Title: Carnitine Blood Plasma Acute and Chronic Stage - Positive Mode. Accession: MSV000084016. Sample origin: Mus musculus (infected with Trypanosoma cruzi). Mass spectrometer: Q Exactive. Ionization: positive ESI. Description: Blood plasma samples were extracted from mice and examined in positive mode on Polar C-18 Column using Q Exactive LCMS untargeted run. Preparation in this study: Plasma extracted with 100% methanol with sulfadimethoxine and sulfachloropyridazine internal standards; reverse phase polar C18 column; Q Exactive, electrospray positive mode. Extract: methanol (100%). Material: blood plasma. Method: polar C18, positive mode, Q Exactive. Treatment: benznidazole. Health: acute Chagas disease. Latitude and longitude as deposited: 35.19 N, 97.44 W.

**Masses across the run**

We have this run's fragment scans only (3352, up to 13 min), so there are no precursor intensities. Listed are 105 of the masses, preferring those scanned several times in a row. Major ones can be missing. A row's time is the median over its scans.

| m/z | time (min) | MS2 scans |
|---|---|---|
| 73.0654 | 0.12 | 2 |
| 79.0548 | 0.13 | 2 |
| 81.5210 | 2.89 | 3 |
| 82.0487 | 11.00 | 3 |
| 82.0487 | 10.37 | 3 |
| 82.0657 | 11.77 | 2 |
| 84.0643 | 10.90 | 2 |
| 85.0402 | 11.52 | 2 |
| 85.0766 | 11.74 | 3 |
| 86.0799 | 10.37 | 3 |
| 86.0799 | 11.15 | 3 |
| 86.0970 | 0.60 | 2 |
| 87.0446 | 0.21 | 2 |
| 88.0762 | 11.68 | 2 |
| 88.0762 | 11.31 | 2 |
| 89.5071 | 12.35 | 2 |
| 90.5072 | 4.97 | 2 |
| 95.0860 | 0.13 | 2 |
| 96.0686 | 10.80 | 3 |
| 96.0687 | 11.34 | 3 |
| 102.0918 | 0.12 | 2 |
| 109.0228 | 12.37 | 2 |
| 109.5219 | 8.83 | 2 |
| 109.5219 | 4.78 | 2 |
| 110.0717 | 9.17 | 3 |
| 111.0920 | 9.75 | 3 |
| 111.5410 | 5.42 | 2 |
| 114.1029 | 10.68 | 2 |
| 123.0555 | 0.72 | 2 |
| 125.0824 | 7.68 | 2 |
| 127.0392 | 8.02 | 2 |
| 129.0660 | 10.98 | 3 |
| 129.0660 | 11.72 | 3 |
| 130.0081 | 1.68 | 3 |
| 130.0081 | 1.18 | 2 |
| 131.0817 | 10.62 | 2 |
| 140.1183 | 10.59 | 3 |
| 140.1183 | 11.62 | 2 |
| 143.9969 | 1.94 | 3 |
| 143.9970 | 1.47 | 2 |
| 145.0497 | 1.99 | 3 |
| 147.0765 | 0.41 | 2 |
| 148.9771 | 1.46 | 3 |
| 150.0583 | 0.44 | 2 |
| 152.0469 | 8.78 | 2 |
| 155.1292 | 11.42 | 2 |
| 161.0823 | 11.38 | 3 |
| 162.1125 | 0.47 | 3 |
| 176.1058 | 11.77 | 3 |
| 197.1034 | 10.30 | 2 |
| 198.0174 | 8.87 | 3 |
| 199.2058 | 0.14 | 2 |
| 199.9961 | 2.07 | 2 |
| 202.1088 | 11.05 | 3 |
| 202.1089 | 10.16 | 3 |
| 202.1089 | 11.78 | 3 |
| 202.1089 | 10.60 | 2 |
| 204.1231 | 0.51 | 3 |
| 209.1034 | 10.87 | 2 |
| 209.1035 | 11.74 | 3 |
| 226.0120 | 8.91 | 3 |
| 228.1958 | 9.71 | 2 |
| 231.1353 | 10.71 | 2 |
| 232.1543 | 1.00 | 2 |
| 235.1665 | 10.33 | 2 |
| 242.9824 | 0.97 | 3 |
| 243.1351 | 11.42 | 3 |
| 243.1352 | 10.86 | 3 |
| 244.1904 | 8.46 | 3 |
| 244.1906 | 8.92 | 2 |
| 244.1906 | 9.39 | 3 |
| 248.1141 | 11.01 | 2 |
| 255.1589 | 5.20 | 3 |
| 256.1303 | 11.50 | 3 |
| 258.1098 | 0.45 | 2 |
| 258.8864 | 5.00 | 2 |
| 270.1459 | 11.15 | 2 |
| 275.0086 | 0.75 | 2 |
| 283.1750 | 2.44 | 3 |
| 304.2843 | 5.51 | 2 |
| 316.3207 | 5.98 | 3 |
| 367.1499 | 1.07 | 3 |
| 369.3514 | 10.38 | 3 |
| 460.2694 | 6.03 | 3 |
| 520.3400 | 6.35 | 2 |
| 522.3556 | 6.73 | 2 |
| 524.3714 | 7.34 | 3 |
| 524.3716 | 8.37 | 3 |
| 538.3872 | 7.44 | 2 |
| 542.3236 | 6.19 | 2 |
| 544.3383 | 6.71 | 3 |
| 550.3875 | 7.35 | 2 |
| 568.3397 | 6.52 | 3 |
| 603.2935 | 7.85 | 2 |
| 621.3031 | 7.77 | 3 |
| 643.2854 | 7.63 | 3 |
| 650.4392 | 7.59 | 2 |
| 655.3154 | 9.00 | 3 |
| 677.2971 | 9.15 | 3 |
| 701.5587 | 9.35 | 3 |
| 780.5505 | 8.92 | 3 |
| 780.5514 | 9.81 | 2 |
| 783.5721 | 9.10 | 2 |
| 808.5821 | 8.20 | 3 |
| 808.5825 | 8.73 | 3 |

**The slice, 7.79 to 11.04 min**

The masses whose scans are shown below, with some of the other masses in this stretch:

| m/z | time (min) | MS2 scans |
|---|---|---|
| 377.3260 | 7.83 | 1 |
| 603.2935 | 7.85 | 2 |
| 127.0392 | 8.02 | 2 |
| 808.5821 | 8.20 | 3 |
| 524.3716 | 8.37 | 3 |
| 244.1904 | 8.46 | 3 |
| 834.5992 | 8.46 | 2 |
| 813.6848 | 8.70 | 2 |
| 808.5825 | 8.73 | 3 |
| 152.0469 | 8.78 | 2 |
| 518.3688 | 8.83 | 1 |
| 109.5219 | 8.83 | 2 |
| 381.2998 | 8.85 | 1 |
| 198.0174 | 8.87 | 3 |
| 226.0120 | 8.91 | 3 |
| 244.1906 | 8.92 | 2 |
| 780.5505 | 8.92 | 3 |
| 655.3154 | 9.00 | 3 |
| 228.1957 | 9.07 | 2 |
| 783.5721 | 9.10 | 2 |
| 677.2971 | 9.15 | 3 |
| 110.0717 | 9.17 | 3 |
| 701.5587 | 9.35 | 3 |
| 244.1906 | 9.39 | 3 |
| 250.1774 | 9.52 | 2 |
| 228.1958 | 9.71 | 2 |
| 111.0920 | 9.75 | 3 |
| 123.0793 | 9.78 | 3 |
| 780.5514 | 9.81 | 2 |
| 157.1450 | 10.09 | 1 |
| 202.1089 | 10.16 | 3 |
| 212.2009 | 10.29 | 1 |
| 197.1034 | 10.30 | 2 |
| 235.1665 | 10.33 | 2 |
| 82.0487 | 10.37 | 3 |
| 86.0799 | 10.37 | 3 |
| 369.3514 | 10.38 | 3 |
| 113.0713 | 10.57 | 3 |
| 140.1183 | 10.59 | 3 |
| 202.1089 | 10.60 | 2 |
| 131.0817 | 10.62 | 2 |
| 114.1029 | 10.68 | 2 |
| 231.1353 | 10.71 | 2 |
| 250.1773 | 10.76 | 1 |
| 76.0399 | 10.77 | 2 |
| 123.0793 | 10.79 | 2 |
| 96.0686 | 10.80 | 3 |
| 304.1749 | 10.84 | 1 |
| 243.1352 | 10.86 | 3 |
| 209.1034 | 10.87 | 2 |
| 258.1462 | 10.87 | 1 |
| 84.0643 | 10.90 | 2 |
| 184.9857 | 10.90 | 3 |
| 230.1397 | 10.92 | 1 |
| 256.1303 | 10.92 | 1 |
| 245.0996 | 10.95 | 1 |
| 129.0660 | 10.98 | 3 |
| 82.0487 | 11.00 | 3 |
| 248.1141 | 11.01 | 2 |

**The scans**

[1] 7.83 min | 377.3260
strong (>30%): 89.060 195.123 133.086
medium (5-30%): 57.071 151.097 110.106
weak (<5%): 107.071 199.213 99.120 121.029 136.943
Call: C21H45O5+; most likely C21H44O5 as [M+H]+. No structure assigned. Estimated probability 0.96. Class: Organooxygen compounds.
Peaks:
- m/z 57.071 C4H9+
- m/z 107.071 C4H11O3+
- m/z 151.097 C6H15O4+
- m/z 195.123 C8H19O5+
Chance of each structure for C21H44O5 [M+H]+:
- 2-[2-[2-(2-tridecoxyethoxy)ethoxy]ethoxy]ethanol, CCCCCCCCCCCCCOCCOCCOCCOCCO 0.46
- 2-[2-[2-[2-(11-methyldodecoxy)ethoxy]ethoxy]ethoxy]ethanol, CC(C)CCCCCCCCCCOCCOCCOCCOCCO 0.03
- not listed 0.51

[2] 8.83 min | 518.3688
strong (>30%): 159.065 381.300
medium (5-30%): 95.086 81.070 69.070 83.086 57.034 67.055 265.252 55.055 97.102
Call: C27H52NO8+; most likely C27H48O8 as [M+NH4]+. No structure assigned. Estimated probability 0.97.
Peaks:
- m/z 55.055 C4H7+
- m/z 57.034 C3H5O+
- m/z 67.055 C5H7+
- m/z 69.070 C5H9+
- m/z 81.070 C6H9+
- m/z 83.086 C6H11+
- m/z 95.086 C7H11+
- m/z 97.102 C7H13+
- m/z 159.065 C7H11O4+
- m/z 265.252 C18H33O+
- m/z 381.300 C23H41O4+
Chance of each structure for C27H48O8 [M+NH4]+:
- 2,3-diacetyloxypropyl 12-acetyloxyoctadecanoate, CCCCCCC(CCCCCCCCCCC(=O)OCC(COC(C)=O)OC(C)=O)OC(C)=O 0.45
- 1,3-diacetyloxypropan-2-yl 12-acetyloxyoctadecanoate, CCCCCCC(CCCCCCCCCCC(=O)OC(COC(C)=O)COC(C)=O)OC(C)=O 0.07
- CCCCCCCC(CCCCCCCCCC(=O)OCC(COC(C)=O)OC(C)=O)OC(C)=O 0.06
- 2,3-diacetyloxypropyl 9-acetyloxyoctadecanoate, CCCCCCCCCC(CCCCCCCC(=O)OCC(COC(C)=O)OC(C)=O)OC(C)=O 0.04
- 1,3-diacetyloxypropan-2-yl 10-acetyloxyoctadecanoate, CCCCCCCCC(CCCCCCCCC(=O)OC(COC(C)=O)COC(C)=O)OC(C)=O 0.03
- not listed 0.35

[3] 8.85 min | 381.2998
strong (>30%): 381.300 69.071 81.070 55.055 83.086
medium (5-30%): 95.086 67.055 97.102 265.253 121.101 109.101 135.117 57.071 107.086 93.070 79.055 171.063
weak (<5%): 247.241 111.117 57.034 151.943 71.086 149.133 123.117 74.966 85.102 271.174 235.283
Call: The ion is C23H41O4+. Estimated probability 1.00. Class: Glycerolipids.
Peaks:
- m/z 55.055 C4H7+
- m/z 57.034 C3H5O+
- m/z 57.071 C4H9+
- m/z 67.055 C5H7+
- m/z 69.071 C5H9+
- m/z 71.086 C5H11+
- m/z 79.055 C6H7+
- m/z 81.070 C6H9+
- m/z 83.086 C6H11+
- m/z 85.102 C6H13+
- m/z 93.070 C7H9+
- m/z 95.086 C7H11+
- m/z 97.102 C7H13+
- m/z 107.086 C8H11+
- m/z 109.101 C8H13+
- m/z 111.117 C8H15+
- m/z 121.101 C9H13+
- m/z 123.117 C9H15+
- m/z 135.117 C10H15+
- m/z 149.133 C11H17+
- m/z 265.253 C18H33O+
- m/z 381.300 precursor

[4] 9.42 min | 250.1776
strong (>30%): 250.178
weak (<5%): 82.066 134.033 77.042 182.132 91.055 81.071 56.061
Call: The ion is C13H25NNaO2+. Another ion of the same compound would help confirm this. Estimated probability 0.97.
Peaks:
- m/z 81.071 C6H9+
- m/z 82.066 C5H8N+
- m/z 91.055 C7H7+
- m/z 250.178 precursor

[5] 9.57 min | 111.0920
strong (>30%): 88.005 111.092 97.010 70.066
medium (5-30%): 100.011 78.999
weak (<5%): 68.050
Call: Ion formula probably C6H11N2+. The call may need more than this one scan. Some main peaks are unassigned, so the spectrum may be mixed.

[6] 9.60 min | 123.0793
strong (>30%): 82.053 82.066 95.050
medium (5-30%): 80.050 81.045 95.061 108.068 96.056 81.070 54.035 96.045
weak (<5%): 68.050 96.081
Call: Fragments with one fitting formula: 95.061 C5H7N2+, 95.050 C6H7O+, 82.066 C5H8N+, 81.070 C6H9+, 81.045 C4H5N2+, 80.050 C5H6N+, 54.035 C3H4N+. No formula scored well. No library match.

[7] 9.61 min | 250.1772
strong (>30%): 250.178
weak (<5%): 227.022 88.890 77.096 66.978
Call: The ion is C13H25NNaO2+. Another ion of the same compound would help confirm this.

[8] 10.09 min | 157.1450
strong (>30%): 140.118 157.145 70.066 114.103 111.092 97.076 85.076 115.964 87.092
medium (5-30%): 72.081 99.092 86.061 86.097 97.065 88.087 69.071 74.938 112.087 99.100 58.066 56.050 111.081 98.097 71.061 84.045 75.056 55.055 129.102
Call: The ion is C7H17N4+. Estimated probability 0.99.
Peaks:
- m/z 55.055 C4H7+
- m/z 56.050 C3H6N+
- m/z 58.066 C3H8N+
- m/z 69.071 C5H9+
- m/z 70.066 C4H8N+
- m/z 71.061 C3H7N2+
- m/z 72.081 C4H10N+
- m/z 85.076 C4H9N2+
- m/z 86.097 C5H12N+
- m/z 87.092 C4H11N2+
- m/z 88.087 C3H10N3+
- m/z 97.076 C5H9N2+
- m/z 98.097 C6H12N+
- m/z 99.092 C5H11N2+
- m/z 111.092 C6H11N2+
- m/z 112.087 C5H10N3+
- m/z 114.103 C5H12N3+
- m/z 140.118 C7H14N3+
- m/z 157.145 precursor

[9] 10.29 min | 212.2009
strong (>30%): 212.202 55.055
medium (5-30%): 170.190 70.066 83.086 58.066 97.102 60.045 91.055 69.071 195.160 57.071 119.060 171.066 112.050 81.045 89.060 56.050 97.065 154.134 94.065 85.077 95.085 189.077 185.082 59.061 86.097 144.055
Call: The ion is C13H26NO+. Estimated probability 0.99.
Peaks:
- m/z 55.055 C4H7+
- m/z 56.050 C3H6N+
- m/z 57.071 C4H9+
- m/z 58.066 C3H8N+
- m/z 60.045 C2H6NO+
- m/z 69.071 C5H9+
- m/z 70.066 C4H8N+
- m/z 83.086 C6H11+
- m/z 86.097 C5H12N+
- m/z 91.055 C7H7+
- m/z 94.065 C6H8N+
- m/z 95.085 C7H11+
- m/z 97.065 C6H9O+
- m/z 97.102 C7H13+
- m/z 170.190 C11H24N+
- m/z 212.202 precursor
Chance of each structure:
- N-(3-hydroxyundecan-2-yl)acetamide, CCCCCCCCC(O)C(C)NC(C)=O as [M+H-H2O]+ 0.08
- N-undec-10-enylacetamide, C=CCCCCCCCCCNC(C)=O as [M+H]+ 0.03
- not listed 0.89

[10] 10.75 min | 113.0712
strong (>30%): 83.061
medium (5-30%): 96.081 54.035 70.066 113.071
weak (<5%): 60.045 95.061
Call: C5H9N2O+; most likely C5H8N2O as [M+H]+. No structure assigned. Estimated probability 0.76.
Peaks:
- m/z 54.035 C3H4N+
- m/z 60.045 C2H6NO+
- m/z 70.066 C4H8N+
- m/z 83.061 C4H7N2+
- m/z 95.061 C5H7N2+
- m/z 113.071 precursor

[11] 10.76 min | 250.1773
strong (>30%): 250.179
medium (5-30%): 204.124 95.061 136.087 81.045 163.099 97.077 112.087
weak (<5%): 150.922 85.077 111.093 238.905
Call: Ion formula probably C11H20N7+. A better scan would help confirm this. Estimated probability 0.71.
Peaks:
- m/z 81.045 C4H5N2+
- m/z 85.077 C4H9N2+
- m/z 95.061 C5H7N2+
- m/z 97.077 C5H9N2+
- m/z 111.093 C6H11N2+
- m/z 112.087 C5H10N3+
- m/z 136.087 C7H10N3+
- m/z 163.099 C8H11N4+
- m/z 250.179 precursor

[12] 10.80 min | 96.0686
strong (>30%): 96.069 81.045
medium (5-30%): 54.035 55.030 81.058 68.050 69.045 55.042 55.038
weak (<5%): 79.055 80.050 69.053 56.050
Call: Fragments with one fitting formula: 81.045 C4H5N2+, 80.050 C5H6N+, 69.045 C3H5N2+, 68.050 C4H6N+, 56.050 C3H6N+, 55.030 C2H3N2+, 54.035 C3H4N+. No formula scored well. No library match.

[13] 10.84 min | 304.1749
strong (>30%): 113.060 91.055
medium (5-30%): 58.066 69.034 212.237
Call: Likely C=C(C)C(=O)OCCOCCOCCOC(=O)C(=C)C (C14H22O6, [M+NH4]+). Estimated probability 0.75. Class: Carboxylic acids and derivatives.
Peaks:
- m/z 69.034 C4H5O+ from *C(=O)C(=C)C
- m/z 91.055 C7H7+
- m/z 113.060 C6H9O2+ from *CCOC(=O)C(=C)C
Chance of each structure for C14H22O6 [M+NH4]+:
- C=C(C)C(=O)OCCOCCOCCOC(=O)C(=C)C 0.75
- not listed 0.25

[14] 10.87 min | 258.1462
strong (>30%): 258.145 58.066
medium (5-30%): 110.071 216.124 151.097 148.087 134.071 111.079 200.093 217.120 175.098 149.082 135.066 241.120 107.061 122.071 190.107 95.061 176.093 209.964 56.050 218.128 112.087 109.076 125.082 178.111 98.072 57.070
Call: Mass differences fit NH3 to 241.120. Fragments with one fitting formula: 125.082 C5H9N4+, 122.071 C6H8N3+, 112.087 C5H10N3+, 110.071 C5H8N3+, 109.076 C6H9N2+, 107.061 C6H7N2+, 95.061 C5H7N2+, 58.066 C3H8N+, 57.070 C4H9+, 56.050 C3H6N+. Tentative formulas, best first: C12H16N7+ 0.34. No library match.

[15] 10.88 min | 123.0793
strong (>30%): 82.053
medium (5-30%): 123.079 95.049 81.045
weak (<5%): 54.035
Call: Mass differences fit C2H4 to 95.049. Fragments with one fitting formula: 95.049 C6H7O+, 81.045 C4H5N2+. No formula scored well. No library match.

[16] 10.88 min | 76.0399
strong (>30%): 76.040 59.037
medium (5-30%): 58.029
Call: Ion formula probably C2H6NO2+. Estimated probability 0.67.
Peaks:
- m/z 58.029 C2H4NO+
- m/z 76.040 precursor
Chance of each structure for C2H5NO2 [M+H]+:
- N,N-dihydroxyethenamine, C=CN(O)O 0.11
- Glycine, NCC(=O)O 0.08
- Nitroethane, CC[N+](=O)[O-] 0.06
- 2-hydroxyacetamide, NC(=O)CO 0.05
- Acetohydroxamic acid, CC(=O)NO 0.04
- not listed 0.66

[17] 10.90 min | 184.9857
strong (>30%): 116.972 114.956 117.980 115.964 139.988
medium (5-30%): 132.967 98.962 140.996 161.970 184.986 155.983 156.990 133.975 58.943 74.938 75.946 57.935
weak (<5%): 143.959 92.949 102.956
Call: Likely inorganic or metal-containing ion. Estimated probability 0.80.

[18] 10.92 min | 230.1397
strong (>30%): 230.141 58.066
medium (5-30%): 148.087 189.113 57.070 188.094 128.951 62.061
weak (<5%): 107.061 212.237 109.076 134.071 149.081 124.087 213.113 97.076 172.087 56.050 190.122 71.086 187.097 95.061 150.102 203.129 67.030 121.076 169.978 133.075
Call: Ion formula probably C12H16N5+. A better scan would help confirm this. Estimated probability 0.72.
Peaks:
- m/z 56.050 C3H6N+
- m/z 57.070 C4H9+
- m/z 58.066 C3H8N+
- m/z 67.030 C3H3N2+
- m/z 71.086 C5H11+
- m/z 95.061 C5H7N2+
- m/z 97.076 C5H9N2+
- m/z 107.061 C6H7N2+
- m/z 109.076 C6H9N2+
- m/z 121.076 C7H9N2+
- m/z 124.087 C6H10N3+
- m/z 133.075 C8H9N2+
- m/z 134.071 C7H8N3+
- m/z 148.087 C8H10N3+
- m/z 150.102 C8H12N3+
- m/z 172.087 C10H10N3+
- m/z 188.094 C9H10N5+
- m/z 203.129 C11H15N4+
- m/z 213.113 C12H13N4+
- m/z 230.141 precursor
Chance of each structure for C12H15N5 [M+H]+:
- CN1CCN=C1Nc1cccc2nn(C)cc12 (in silico) 0.04
- Cc1c(NC2=NCCN2C)ccc2[nH]cnc12 (in silico) 0.03
- 2-methyl-N-propyl-5-pyrimidin-5-ylpyrimidin-4-amine, CCCNc1nc(C)ncc1-c1cncnc1 0.03
- not listed 0.90

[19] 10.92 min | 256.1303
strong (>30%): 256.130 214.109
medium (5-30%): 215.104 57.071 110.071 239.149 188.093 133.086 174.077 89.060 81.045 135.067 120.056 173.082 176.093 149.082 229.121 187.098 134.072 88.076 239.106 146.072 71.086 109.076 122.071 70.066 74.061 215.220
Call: Mass differences fit NH3 to 239.106, HCN to 229.121. Tentative formulas, best first: C11H18N3O4+ 0.51. If right, neutral C11H17N3O4, [M+H]+. Assuming C11H18N3O4+: fragment formulas: 215.104 C9H15N2O4+, 214.109 C10H16NO4+, 188.093 C8H14NO4+, 176.093 C7H14NO4+, 174.077 C7H12NO4+, 149.082 C6H13O4+, 146.072 C8H8N3+, 134.072 C7H8N3+, 133.086 C6H13O3+, 122.071 C6H8N3+, 120.056 C6H6N3+, 110.071 C5H8N3+, 109.076 C6H9N2+, 89.060 C4H9O2+, 88.076 C4H10NO+, 81.045 C4H5N2+, 74.061 C3H8NO+, 71.086 C5H11+, 70.066 C4H8N+, 57.071 C4H9+. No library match.

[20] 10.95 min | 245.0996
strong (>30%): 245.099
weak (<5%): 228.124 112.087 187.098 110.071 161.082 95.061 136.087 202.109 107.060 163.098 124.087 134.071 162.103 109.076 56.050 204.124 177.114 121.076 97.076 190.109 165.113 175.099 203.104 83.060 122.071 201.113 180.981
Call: Ion formula probably C9H18NaO6+. Another ion of the same compound would help confirm this.

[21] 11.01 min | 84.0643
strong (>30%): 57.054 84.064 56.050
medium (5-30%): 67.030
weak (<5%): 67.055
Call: Mass differences fit HCN to 57.054. No formula scored well. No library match.

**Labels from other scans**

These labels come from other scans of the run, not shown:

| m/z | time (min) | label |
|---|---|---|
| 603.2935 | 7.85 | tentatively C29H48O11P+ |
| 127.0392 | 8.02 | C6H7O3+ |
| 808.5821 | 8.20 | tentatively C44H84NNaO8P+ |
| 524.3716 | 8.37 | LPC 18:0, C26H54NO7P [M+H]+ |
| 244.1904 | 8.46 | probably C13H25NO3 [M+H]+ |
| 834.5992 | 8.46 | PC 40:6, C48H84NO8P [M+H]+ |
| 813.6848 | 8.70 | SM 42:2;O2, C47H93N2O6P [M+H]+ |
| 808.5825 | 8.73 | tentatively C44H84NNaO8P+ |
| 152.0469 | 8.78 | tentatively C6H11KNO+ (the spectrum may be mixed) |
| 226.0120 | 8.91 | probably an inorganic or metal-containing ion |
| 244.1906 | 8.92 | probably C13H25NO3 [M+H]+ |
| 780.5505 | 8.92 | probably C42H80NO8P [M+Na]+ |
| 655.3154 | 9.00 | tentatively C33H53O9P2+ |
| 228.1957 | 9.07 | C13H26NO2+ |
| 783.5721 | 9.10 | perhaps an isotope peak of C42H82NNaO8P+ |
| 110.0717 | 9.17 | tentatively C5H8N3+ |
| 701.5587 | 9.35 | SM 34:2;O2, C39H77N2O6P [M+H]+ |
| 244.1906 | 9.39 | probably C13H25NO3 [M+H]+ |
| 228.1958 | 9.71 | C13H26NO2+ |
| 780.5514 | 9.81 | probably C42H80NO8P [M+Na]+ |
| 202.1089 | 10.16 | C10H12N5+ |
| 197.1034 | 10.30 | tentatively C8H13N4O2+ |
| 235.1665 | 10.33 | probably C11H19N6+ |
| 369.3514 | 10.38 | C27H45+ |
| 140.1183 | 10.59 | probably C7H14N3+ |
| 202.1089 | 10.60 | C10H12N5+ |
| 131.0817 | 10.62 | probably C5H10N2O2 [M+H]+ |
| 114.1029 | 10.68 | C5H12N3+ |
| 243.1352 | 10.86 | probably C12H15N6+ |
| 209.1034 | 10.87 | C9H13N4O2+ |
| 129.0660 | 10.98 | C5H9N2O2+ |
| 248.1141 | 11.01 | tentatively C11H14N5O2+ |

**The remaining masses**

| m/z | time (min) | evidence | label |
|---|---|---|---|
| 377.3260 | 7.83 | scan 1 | probably C21H44O5 [M+H]+ |
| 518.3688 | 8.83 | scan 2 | probably C27H48O8 [M+NH4]+ |
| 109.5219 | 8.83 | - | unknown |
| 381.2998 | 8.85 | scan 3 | C23H41O4+ |
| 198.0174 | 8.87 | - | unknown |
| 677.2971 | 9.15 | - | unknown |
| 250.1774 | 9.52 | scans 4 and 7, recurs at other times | probably C13H25NNaO2+ (perhaps background, or a peak's tail) |
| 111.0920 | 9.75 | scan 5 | tentatively C6H11N2+ (the spectrum may be mixed) |
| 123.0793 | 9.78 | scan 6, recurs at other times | unknown (perhaps background, or a peak's tail) |
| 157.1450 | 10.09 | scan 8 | C7H17N4+ |
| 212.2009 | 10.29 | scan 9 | C13H26NO+ |
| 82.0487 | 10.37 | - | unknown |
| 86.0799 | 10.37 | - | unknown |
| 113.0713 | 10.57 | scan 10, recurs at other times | probably C5H8N2O [M+H]+ (perhaps background, or a peak's tail) |
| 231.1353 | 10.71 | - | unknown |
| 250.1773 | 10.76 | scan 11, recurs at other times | tentatively C11H20N7+ (perhaps background, or a peak's tail) |
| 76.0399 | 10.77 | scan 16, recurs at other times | tentatively C2H6NO2+ (perhaps background, or a peak's tail) |
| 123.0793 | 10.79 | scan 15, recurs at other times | unknown (perhaps background, or a peak's tail) |
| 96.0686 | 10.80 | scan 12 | unknown |
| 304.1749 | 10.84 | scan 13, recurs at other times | likely C=C(C)C(=O)OCCOCCOCCOC(=O)C(=C)C, C14H22O6 [M+NH4]+, usually a lab contaminant (perhaps background, or a peak's tail) |
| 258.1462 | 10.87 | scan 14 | unknown |
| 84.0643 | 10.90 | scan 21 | unknown |
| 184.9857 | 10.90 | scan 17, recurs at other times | probably an inorganic or metal-containing ion (perhaps background, or a peak's tail) |
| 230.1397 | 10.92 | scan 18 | tentatively C12H16N5+ |
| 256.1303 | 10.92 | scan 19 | unknown |
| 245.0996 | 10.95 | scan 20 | tentatively C9H18NaO6+ |
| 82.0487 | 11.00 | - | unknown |